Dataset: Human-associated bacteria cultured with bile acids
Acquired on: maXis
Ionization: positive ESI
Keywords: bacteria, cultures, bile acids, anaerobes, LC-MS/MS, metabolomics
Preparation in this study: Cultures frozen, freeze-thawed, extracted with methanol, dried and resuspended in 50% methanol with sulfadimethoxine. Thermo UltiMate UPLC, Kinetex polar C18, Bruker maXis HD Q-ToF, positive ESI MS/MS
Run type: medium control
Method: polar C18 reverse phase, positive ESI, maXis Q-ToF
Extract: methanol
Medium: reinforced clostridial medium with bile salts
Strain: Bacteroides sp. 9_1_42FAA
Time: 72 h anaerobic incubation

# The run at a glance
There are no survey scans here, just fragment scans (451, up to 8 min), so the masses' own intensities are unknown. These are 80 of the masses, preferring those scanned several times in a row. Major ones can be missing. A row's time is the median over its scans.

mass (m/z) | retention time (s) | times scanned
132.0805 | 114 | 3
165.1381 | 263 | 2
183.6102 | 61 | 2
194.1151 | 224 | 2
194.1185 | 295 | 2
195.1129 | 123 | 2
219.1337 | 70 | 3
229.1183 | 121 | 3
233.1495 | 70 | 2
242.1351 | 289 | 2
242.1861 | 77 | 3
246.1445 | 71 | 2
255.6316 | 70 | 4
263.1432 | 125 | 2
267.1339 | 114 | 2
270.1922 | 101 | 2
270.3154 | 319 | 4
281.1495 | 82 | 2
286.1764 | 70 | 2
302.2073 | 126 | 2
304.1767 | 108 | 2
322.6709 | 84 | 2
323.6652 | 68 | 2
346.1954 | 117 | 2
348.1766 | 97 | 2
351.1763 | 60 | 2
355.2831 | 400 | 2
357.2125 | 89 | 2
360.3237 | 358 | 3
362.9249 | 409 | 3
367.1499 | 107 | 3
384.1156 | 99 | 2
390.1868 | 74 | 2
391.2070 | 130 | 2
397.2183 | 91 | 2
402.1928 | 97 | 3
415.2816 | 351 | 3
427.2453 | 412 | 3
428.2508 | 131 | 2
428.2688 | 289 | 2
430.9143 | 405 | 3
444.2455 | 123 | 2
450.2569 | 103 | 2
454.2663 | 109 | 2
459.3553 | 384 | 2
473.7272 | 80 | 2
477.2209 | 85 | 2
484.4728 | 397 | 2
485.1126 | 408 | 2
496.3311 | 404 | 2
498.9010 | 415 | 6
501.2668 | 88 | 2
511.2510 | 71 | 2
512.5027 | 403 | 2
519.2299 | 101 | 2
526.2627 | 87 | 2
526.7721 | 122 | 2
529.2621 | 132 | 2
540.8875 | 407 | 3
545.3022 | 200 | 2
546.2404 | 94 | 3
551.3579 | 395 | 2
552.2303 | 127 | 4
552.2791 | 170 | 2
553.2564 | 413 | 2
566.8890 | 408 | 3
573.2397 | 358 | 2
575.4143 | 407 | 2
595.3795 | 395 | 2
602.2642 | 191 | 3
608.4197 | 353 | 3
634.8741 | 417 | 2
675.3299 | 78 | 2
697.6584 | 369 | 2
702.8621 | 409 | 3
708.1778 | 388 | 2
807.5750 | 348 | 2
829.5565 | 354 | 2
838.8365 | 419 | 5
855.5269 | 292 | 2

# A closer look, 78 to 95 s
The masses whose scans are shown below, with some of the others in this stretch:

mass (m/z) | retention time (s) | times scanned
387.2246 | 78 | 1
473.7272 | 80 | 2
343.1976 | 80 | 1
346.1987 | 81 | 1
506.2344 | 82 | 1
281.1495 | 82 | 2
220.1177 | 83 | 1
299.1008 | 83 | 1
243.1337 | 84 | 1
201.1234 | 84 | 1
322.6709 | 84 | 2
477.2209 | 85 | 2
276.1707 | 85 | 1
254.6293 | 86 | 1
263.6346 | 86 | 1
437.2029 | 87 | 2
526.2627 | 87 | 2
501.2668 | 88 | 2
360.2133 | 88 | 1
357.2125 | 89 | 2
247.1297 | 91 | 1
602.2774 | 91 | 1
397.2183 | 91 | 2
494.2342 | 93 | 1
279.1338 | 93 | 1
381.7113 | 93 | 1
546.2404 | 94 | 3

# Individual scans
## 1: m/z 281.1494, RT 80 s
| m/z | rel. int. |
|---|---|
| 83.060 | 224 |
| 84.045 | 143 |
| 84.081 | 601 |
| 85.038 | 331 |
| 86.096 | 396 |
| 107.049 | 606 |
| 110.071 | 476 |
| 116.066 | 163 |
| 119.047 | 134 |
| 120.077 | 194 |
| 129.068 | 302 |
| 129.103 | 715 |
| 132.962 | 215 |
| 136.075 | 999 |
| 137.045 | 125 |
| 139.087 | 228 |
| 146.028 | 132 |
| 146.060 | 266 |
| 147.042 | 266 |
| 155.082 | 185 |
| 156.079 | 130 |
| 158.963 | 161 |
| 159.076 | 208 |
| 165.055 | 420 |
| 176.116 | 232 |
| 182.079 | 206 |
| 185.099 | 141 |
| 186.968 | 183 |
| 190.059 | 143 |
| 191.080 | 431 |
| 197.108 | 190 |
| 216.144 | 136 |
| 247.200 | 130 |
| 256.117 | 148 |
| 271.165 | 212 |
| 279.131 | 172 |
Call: Ion C14H21N2O4+, likely [M+H]+ of C14H20N2O4; structure open. A better scan would help confirm this. (p = 0.82).
Assigned peaks: 191.080 C10H11N2O2+ loss of C4H10O2; 165.055 C9H9O3+; 159.076 C6H11N2O3+; 146.060 C9H8NO+; 136.075 C8H10NO+; 129.103 C6H13N2O+; 107.049 C7H7O+; 86.096 C5H12N+; 85.038 C3H5N2O+; 84.081 C5H10N+; 84.045 C4H6NO+; 83.060 C4H7N2+
Structure candidates for C14H20N2O4 [M+H]+, most likely first: CCCC(N)C(=O)NC(Cc1ccc(O)cc1)C(=O)O: 0.04; Val-Tyr, CC(C)C(N)C(=O)NC(Cc1ccc(O)cc1)C(=O)O: 0.04; CCCC(NC(=O)C(N)Cc1ccc(O)cc1)C(=O)O (in silico): 0.03; none of these: 0.89

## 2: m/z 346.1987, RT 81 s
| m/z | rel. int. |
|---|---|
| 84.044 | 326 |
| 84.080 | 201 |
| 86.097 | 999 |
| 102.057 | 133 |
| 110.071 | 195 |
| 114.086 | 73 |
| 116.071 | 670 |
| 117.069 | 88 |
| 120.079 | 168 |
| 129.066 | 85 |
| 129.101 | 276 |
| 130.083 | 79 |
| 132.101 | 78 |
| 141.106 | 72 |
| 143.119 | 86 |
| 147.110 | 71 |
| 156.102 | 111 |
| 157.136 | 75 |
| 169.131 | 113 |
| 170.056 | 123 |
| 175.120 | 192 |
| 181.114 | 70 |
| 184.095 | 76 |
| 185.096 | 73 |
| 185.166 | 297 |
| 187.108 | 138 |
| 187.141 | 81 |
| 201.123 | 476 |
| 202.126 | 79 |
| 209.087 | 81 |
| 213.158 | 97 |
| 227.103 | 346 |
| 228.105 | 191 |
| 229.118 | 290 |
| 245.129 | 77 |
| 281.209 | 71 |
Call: Ion C15H28N3O6+, likely [M+H]+ of C15H27N3O6; structure open. (p = 0.87).
Assigned peaks: 245.129 C14H17N2O2+; 229.118 C10H17N2O4+; 227.103 C10H15N2O4+; 213.158 C11H21N2O2+; 201.123 C9H17N2O3+; 187.108 C8H15N2O3+; 185.096 C13H13O+; 184.095 C9H14NO3+; 170.056 C6H8N3O3+; 156.102 C8H14NO2+; 132.101 C6H14NO2+; 129.066 C5H9N2O2+; 117.069 C9H9+; 116.071 C5H10NO2+; 110.071 C5H8N3+; 86.097 C5H12N+; 84.080 C5H10N+; 84.044 C4H6NO+

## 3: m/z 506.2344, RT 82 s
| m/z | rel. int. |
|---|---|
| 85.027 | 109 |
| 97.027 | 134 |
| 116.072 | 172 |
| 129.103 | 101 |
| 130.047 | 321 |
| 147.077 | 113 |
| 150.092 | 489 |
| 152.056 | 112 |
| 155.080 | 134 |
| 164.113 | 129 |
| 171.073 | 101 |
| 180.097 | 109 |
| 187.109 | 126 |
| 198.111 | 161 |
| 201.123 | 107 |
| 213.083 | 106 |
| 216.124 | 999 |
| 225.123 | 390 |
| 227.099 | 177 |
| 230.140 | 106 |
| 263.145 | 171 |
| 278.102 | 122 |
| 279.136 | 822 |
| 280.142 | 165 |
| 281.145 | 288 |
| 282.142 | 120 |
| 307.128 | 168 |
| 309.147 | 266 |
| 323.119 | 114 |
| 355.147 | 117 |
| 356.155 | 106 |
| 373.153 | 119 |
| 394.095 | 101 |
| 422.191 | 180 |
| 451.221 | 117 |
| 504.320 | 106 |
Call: Ion formula probably C21H36N3O11+. A better scan would help confirm this. (p = 0.75).
Assigned peaks: 422.191 C20H28N3O7+; 373.153 C20H23NO6+•; 356.155 C13H26NO10+; 309.147 C20H21O3+; 279.136 C19H19O2+; 278.102 C14H16NO5+; 230.140 C14H18N2O+•; 225.123 C11H17N2O3+; 201.123 C9H17N2O3+; 198.111 C10H16NO3+; 187.109 C11H13N3+•; 180.097 C5H14N3O4+; 152.056 C4H10NO5+; 129.103 C6H13N2O+; 85.027 C4H5O2+

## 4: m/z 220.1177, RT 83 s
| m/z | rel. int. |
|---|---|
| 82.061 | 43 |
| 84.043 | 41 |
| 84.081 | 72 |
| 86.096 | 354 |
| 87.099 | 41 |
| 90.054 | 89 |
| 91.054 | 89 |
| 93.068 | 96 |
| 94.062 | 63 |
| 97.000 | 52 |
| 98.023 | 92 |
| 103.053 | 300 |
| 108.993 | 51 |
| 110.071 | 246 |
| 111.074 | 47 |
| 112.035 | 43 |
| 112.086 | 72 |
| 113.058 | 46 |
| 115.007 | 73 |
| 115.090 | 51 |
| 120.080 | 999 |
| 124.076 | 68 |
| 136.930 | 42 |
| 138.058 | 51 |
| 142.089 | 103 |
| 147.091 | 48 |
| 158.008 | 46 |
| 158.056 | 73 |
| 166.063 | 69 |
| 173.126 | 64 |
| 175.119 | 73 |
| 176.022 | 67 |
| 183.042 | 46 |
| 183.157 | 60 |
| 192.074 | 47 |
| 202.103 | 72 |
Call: Ion formula probably C9H18NO5+. (p = 0.84).
Assigned peaks: 124.076 C7H10NO+; 120.080 C8H10N+; 103.053 C8H7+; 98.023 C4H4NO2+; 91.054 C7H7+; 90.054 C3H8NO2+; 86.096 C5H12N+; 84.081 C5H10N+

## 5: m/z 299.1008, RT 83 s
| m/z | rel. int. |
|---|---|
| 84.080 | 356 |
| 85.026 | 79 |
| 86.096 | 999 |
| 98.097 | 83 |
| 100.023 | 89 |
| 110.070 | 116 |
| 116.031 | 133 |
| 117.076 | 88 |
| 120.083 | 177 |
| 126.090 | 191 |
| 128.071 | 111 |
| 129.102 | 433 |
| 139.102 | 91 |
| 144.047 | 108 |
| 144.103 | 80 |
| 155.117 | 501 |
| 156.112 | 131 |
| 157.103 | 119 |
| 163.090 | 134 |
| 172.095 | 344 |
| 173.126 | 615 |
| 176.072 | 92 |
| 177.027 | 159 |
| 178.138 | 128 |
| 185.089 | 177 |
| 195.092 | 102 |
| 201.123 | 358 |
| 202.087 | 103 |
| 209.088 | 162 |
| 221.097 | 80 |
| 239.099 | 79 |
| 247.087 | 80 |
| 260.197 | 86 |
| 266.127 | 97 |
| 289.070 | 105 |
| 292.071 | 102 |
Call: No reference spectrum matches. Formula: undetermined. Losses from the precursor: H3PO4 to 201.123. Small ions: 156.112 C7H14N3O+, 128.071 C6H10NO2+, 110.070 C5H8N3+, 98.097 C6H12N+, 86.096 C5H12N+, 84.080 C5H10N+.

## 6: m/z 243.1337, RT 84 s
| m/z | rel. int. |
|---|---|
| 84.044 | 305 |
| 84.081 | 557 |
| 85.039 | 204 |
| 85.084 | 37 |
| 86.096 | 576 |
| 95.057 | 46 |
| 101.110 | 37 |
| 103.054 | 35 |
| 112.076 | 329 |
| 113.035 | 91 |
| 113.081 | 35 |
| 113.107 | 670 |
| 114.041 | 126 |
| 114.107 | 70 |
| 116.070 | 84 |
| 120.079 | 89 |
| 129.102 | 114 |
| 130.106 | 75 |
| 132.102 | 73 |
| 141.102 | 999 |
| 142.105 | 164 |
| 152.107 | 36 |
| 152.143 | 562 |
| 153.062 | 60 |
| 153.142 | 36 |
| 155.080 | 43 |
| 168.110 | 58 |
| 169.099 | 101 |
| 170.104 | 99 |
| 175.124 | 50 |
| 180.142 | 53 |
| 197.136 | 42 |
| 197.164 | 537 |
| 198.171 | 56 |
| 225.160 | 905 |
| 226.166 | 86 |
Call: Ion C11H19N2O4+, likely [M+H]+ of C11H18N2O4; structure open. (p = 0.88). Likely class: Carboxylic acids and derivatives.
Assigned peaks: 155.080 C7H11N2O2+ loss of C4H8O2; 152.143 C10H18N+ loss of CHNO4; 141.102 C7H13N2O+; 132.102 C6H14NO2+; 129.102 C6H13N2O+; 116.070 C5H10NO2+; 113.107 C6H13N2+; 112.076 C6H10NO+; 86.096 C5H12N+; 85.039 C3H5N2O+; 84.081 C5H10N+; 84.044 C4H6NO+

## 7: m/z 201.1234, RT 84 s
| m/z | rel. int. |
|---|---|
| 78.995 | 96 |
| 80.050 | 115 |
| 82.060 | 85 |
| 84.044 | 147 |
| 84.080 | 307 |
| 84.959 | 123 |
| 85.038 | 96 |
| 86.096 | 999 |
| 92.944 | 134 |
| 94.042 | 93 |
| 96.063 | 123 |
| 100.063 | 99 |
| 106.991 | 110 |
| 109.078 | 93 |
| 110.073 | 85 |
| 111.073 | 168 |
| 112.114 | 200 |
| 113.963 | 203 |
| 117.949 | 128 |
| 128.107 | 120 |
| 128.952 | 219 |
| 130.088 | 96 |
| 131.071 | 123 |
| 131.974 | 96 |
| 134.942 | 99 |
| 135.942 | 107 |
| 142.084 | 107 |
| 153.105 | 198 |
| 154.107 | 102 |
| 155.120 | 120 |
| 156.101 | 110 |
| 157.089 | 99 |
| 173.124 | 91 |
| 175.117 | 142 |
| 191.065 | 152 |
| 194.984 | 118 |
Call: Composition C9H17N2O3+; not identified further. Some main peaks are unassigned, so the spectrum may be mixed.

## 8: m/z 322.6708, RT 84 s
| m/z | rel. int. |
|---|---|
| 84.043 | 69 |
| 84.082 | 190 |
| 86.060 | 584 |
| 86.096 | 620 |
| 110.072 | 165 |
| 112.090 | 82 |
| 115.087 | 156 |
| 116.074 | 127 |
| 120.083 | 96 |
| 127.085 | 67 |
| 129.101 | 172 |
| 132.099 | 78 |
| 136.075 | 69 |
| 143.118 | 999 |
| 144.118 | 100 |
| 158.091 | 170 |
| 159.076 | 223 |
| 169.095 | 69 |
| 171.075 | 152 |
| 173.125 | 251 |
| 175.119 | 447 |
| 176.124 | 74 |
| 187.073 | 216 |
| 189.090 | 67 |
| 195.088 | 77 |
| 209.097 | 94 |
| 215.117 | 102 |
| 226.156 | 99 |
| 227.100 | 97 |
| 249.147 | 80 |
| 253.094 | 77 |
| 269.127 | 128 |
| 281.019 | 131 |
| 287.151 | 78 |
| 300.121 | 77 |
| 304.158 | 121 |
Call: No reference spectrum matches. Formula: undetermined. Small ions: 115.087 C5H11N2O+, 86.096 C5H12N+, 86.060 C4H8NO+, 84.043 C4H6NO+.

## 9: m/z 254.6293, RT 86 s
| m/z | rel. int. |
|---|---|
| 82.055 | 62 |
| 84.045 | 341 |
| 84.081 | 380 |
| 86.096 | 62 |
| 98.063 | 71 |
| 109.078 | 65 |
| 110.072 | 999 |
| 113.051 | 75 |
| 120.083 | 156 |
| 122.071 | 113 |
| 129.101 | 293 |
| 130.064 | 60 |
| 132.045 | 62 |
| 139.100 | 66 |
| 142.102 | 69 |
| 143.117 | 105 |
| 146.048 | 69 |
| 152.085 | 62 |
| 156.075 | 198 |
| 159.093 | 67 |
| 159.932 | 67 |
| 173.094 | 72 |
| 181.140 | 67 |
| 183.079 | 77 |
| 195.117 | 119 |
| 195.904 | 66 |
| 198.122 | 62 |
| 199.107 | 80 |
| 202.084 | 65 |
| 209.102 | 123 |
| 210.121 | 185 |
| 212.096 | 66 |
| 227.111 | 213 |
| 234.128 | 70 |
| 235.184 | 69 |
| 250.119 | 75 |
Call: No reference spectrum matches. Formula: undetermined.

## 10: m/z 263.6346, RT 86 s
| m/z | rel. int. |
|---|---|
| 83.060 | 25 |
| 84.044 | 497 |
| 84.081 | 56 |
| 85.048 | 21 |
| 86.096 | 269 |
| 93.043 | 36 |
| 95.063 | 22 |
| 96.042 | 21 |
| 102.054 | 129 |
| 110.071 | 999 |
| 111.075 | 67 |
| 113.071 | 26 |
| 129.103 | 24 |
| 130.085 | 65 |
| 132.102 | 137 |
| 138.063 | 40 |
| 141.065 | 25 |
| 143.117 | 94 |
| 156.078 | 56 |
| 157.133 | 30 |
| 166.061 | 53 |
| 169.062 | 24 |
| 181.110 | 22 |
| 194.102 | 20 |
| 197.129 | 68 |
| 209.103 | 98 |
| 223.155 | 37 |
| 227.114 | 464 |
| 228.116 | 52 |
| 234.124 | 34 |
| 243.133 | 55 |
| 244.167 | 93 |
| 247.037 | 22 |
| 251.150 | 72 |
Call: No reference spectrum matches. Formula: undetermined.

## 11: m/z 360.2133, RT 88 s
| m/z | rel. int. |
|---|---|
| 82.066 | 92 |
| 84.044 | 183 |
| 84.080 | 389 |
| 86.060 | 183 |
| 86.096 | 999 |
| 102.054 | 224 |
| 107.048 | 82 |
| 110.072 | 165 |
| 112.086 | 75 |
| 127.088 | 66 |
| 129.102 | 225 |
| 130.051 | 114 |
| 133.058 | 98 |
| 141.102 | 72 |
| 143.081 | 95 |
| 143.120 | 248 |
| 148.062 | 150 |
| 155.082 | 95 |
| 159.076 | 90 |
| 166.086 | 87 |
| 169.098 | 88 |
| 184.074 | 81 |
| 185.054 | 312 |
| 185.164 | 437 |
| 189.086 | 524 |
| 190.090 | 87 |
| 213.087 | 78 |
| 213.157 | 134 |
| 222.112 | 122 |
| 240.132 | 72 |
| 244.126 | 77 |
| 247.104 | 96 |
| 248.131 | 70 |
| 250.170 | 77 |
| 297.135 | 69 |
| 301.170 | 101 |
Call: Ion C16H30N3O6+, likely [M+H]+ of C16H29N3O6; structure open. A better scan would help confirm this. (p = 0.92).
Assigned peaks: 213.087 C9H13N2O4+; 189.086 C7H13N2O4+; 185.164 C10H21N2O+; 185.054 C7H9N2O4+; 166.086 C9H12NO2+; 159.076 C6H11N2O3+; 155.082 C7H11N2O2+; 143.081 C6H11N2O2+; 141.102 C7H13N2O+; 129.102 C6H13N2O+; 112.086 C5H10N3+; 107.048 C7H7O+; 102.054 C4H8NO2+; 86.096 C5H12N+; 86.060 C4H8NO+; 84.080 C5H10N+; 84.044 C4H6NO+
Structure candidates for C16H29N3O6 [M+H]+, most likely first: Leu-Val-Glu, CC(C)CC(N)C(=O)NC(C(=O)NC(CCC(=O)O)C(=O)O)C(C)C: 0.16; Ile-Val-Glu, CCC(C)C(N)C(=O)NC(C(=O)NC(CCC(=O)O)C(=O)O)C(C)C: 0.10; Val-Ile-Glu, CCC(C)C(NC(=O)C(N)C(C)C)C(=O)NC(CCC(=O)O)C(=O)O: 0.04; Ile-Glu-Val, CCC(C)C(N)C(=O)NC(CCC(=O)O)C(=O)NC(C(=O)O)C(C)C: 0.03; none of these: 0.67

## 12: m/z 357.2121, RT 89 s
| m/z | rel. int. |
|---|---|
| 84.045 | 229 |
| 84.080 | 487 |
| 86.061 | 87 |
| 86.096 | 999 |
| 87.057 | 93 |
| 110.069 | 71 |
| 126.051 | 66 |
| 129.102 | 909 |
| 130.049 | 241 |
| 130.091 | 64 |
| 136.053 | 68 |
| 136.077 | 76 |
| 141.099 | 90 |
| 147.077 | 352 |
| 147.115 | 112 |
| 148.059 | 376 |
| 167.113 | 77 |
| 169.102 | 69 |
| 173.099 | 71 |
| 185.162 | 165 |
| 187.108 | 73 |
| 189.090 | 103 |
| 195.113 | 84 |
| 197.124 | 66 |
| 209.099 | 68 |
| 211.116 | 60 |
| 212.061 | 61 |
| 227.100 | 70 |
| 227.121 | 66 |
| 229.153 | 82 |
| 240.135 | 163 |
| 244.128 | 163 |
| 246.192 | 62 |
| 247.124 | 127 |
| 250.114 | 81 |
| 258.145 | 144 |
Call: Tentatively Ile-Pro-Gln, CCC(C)C(N)C(=O)N1CCCC1C(=O)NC(CCC(N)=O)C(=O)O or a related isomer (C16H28N4O5, [M+H]+). A better scan would help confirm this. (p = 0.52).
Assigned peaks: 258.145 C11H20N3O4+ loss of C5H9NO; 244.128 C10H18N3O4+; 240.135 C11H18N3O3+; 197.124 C5H17N4O4+; 195.113 C10H15N2O2+; 189.090 C12H13O2+; 187.108 C8H15N2O3+; 167.113 C4H15N4O3+; 148.059 C5H10NO4+; 130.049 C5H8NO3+; 129.102 C6H13N2O+; 86.096 C5H12N+; 84.080 C5H10N+; 84.045 C4H6NO+
Structure candidates for C16H28N4O5 [M+H]+, most likely first: Ile-Pro-Gln, CCC(C)C(N)C(=O)N1CCCC1C(=O)NC(CCC(N)=O)C(=O)O: 0.31; Leu-Pro-Gln, CC(C)CC(N)C(=O)N1CCCC1C(=O)NC(CCC(N)=O)C(=O)O: 0.16; none of these: 0.53

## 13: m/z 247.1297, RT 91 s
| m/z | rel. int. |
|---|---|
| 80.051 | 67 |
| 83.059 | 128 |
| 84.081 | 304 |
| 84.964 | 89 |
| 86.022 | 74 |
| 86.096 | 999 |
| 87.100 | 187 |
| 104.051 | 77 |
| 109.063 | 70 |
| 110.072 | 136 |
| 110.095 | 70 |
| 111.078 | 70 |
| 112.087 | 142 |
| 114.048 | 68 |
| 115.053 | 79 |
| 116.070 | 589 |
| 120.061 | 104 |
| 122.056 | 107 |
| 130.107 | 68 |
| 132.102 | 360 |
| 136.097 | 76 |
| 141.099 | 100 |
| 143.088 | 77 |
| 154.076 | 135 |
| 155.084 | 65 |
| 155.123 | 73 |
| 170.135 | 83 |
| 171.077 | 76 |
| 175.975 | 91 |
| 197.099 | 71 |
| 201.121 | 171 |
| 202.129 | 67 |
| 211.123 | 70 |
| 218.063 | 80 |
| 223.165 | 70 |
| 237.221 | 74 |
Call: Ion formula probably C10H19N2O5+. (p = 0.57). Likely class: Carboxylic acids and derivatives.
Assigned peaks: 136.097 C5H14NO3+; 132.102 C6H14NO2+; 116.070 C5H10NO2+; 86.096 C5H12N+; 84.081 C5H10N+
Structure candidates for C10H18N2O5 [M+H]+, most likely first: aspartylleucine, CC(C)CC(NC(=O)C(N)CC(=O)O)C(=O)O: 0.04; Asp-Ile, CCC(C)C(NC(=O)C(N)CC(=O)O)C(=O)O: 0.04; beta-Aspartylleucine, CC(C)CC(NC(=O)CC(N)C(=O)O)C(=O)O: 0.04; none of these: 0.88

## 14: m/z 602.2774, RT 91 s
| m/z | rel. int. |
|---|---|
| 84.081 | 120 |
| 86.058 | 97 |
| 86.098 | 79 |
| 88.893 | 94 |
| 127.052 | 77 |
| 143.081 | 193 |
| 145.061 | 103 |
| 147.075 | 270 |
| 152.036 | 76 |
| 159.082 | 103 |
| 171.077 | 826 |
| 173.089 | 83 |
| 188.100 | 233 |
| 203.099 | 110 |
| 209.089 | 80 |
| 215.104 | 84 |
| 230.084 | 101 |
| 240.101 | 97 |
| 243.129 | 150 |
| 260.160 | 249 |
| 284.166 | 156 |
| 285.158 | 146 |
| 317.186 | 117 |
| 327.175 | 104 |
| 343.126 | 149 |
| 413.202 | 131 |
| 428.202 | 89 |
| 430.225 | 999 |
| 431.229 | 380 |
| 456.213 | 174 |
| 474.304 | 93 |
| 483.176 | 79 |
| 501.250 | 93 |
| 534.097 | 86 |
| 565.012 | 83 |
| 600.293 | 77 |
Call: Ion C24H40N7O11+, likely [M+H]+ of C24H39N7O11; structure open. A better scan would help confirm this. (p = 0.84).
Assigned peaks: 456.213 C22H28N6O5+•; 428.202 C19H30N3O8+; 343.126 C15H21NO8+•; 317.186 C18H25N2O3+; 285.158 C17H21N2O2+; 284.166 C7H22N7O5+; 243.129 C6H19N4O6+; 240.101 C15H14NO2+; 215.104 C10H11N6+; 147.075 C5H11N2O3+; 145.061 C5H9N2O3+; 143.081 C6H11N2O2+; 84.081 C5H10N+

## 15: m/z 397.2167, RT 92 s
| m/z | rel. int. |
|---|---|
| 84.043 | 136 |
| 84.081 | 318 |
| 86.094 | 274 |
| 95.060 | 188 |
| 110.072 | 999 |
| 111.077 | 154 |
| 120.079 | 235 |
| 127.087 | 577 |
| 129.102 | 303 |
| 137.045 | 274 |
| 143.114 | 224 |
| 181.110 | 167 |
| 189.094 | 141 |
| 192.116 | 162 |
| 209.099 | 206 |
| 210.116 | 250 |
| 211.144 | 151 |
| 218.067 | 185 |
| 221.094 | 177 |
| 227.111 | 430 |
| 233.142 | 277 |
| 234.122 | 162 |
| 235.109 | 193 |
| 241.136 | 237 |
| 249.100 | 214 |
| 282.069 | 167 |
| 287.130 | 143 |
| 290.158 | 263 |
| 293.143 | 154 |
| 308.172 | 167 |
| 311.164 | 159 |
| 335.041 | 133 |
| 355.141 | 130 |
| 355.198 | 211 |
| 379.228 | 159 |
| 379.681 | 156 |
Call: Ion formula probably C17H29N6O5+. A better scan would help confirm this. (p = 0.62).
Assigned peaks: 355.198 C16H27N4O5+ loss of CH2N2; 235.109 C15H13N3+•; 221.094 C14H11N3+•; 218.067 C9H8N5O2+; 211.144 C11H19N2O2+; 210.116 C14H14N2+•; 181.110 C10H15NO2+•; 137.045 C5H5N4O+; 129.102 C6H13N2O+; 127.087 C6H11N2O+; 110.072 C5H8N3+; 95.060 C5H7N2+; 84.081 C5H10N+

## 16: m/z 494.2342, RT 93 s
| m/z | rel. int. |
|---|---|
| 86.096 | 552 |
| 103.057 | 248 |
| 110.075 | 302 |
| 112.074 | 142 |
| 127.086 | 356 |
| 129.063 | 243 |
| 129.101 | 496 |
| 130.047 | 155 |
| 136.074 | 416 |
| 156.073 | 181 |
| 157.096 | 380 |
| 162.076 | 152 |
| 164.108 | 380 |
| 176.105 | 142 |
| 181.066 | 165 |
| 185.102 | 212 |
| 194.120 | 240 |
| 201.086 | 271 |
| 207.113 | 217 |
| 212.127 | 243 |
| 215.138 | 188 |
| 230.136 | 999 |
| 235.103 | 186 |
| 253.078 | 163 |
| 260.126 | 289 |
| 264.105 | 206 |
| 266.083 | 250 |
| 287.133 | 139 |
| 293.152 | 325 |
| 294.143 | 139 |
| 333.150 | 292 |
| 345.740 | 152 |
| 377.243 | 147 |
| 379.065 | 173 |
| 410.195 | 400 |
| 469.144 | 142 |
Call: Ion formula probably C20H36N3O11+. A better scan would help confirm this.

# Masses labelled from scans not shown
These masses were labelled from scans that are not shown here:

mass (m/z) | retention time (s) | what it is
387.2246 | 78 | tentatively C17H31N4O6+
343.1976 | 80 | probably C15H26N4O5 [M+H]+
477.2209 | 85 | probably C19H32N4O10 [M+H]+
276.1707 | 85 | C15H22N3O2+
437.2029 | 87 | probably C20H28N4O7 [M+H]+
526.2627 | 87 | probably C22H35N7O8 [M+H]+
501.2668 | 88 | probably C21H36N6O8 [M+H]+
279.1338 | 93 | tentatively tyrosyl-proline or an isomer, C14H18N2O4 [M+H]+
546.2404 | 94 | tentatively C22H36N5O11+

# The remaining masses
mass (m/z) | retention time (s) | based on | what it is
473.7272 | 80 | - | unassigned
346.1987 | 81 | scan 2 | probably C15H27N3O6 [M+H]+
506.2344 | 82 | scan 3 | tentatively C21H36N3O11+
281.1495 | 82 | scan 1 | probably C14H20N2O4 [M+H]+
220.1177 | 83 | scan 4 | tentatively C9H18NO5+
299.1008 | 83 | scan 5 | unassigned
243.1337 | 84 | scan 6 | probably C11H18N2O4 [M+H]+
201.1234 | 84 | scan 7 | probably C9H17N2O3+ (the spectrum may be mixed)
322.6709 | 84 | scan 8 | unassigned
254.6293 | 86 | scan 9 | unassigned
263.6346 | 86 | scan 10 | unassigned
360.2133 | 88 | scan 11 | probably C16H29N3O6 [M+H]+
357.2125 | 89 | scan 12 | tentatively Ile-Pro-Gln or an isomer, C16H28N4O5 [M+H]+
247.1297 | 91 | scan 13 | tentatively C10H19N2O5+
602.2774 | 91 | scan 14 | probably C24H39N7O11 [M+H]+
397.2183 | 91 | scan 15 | tentatively C17H29N6O5+
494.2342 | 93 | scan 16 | tentatively C20H36N3O11+
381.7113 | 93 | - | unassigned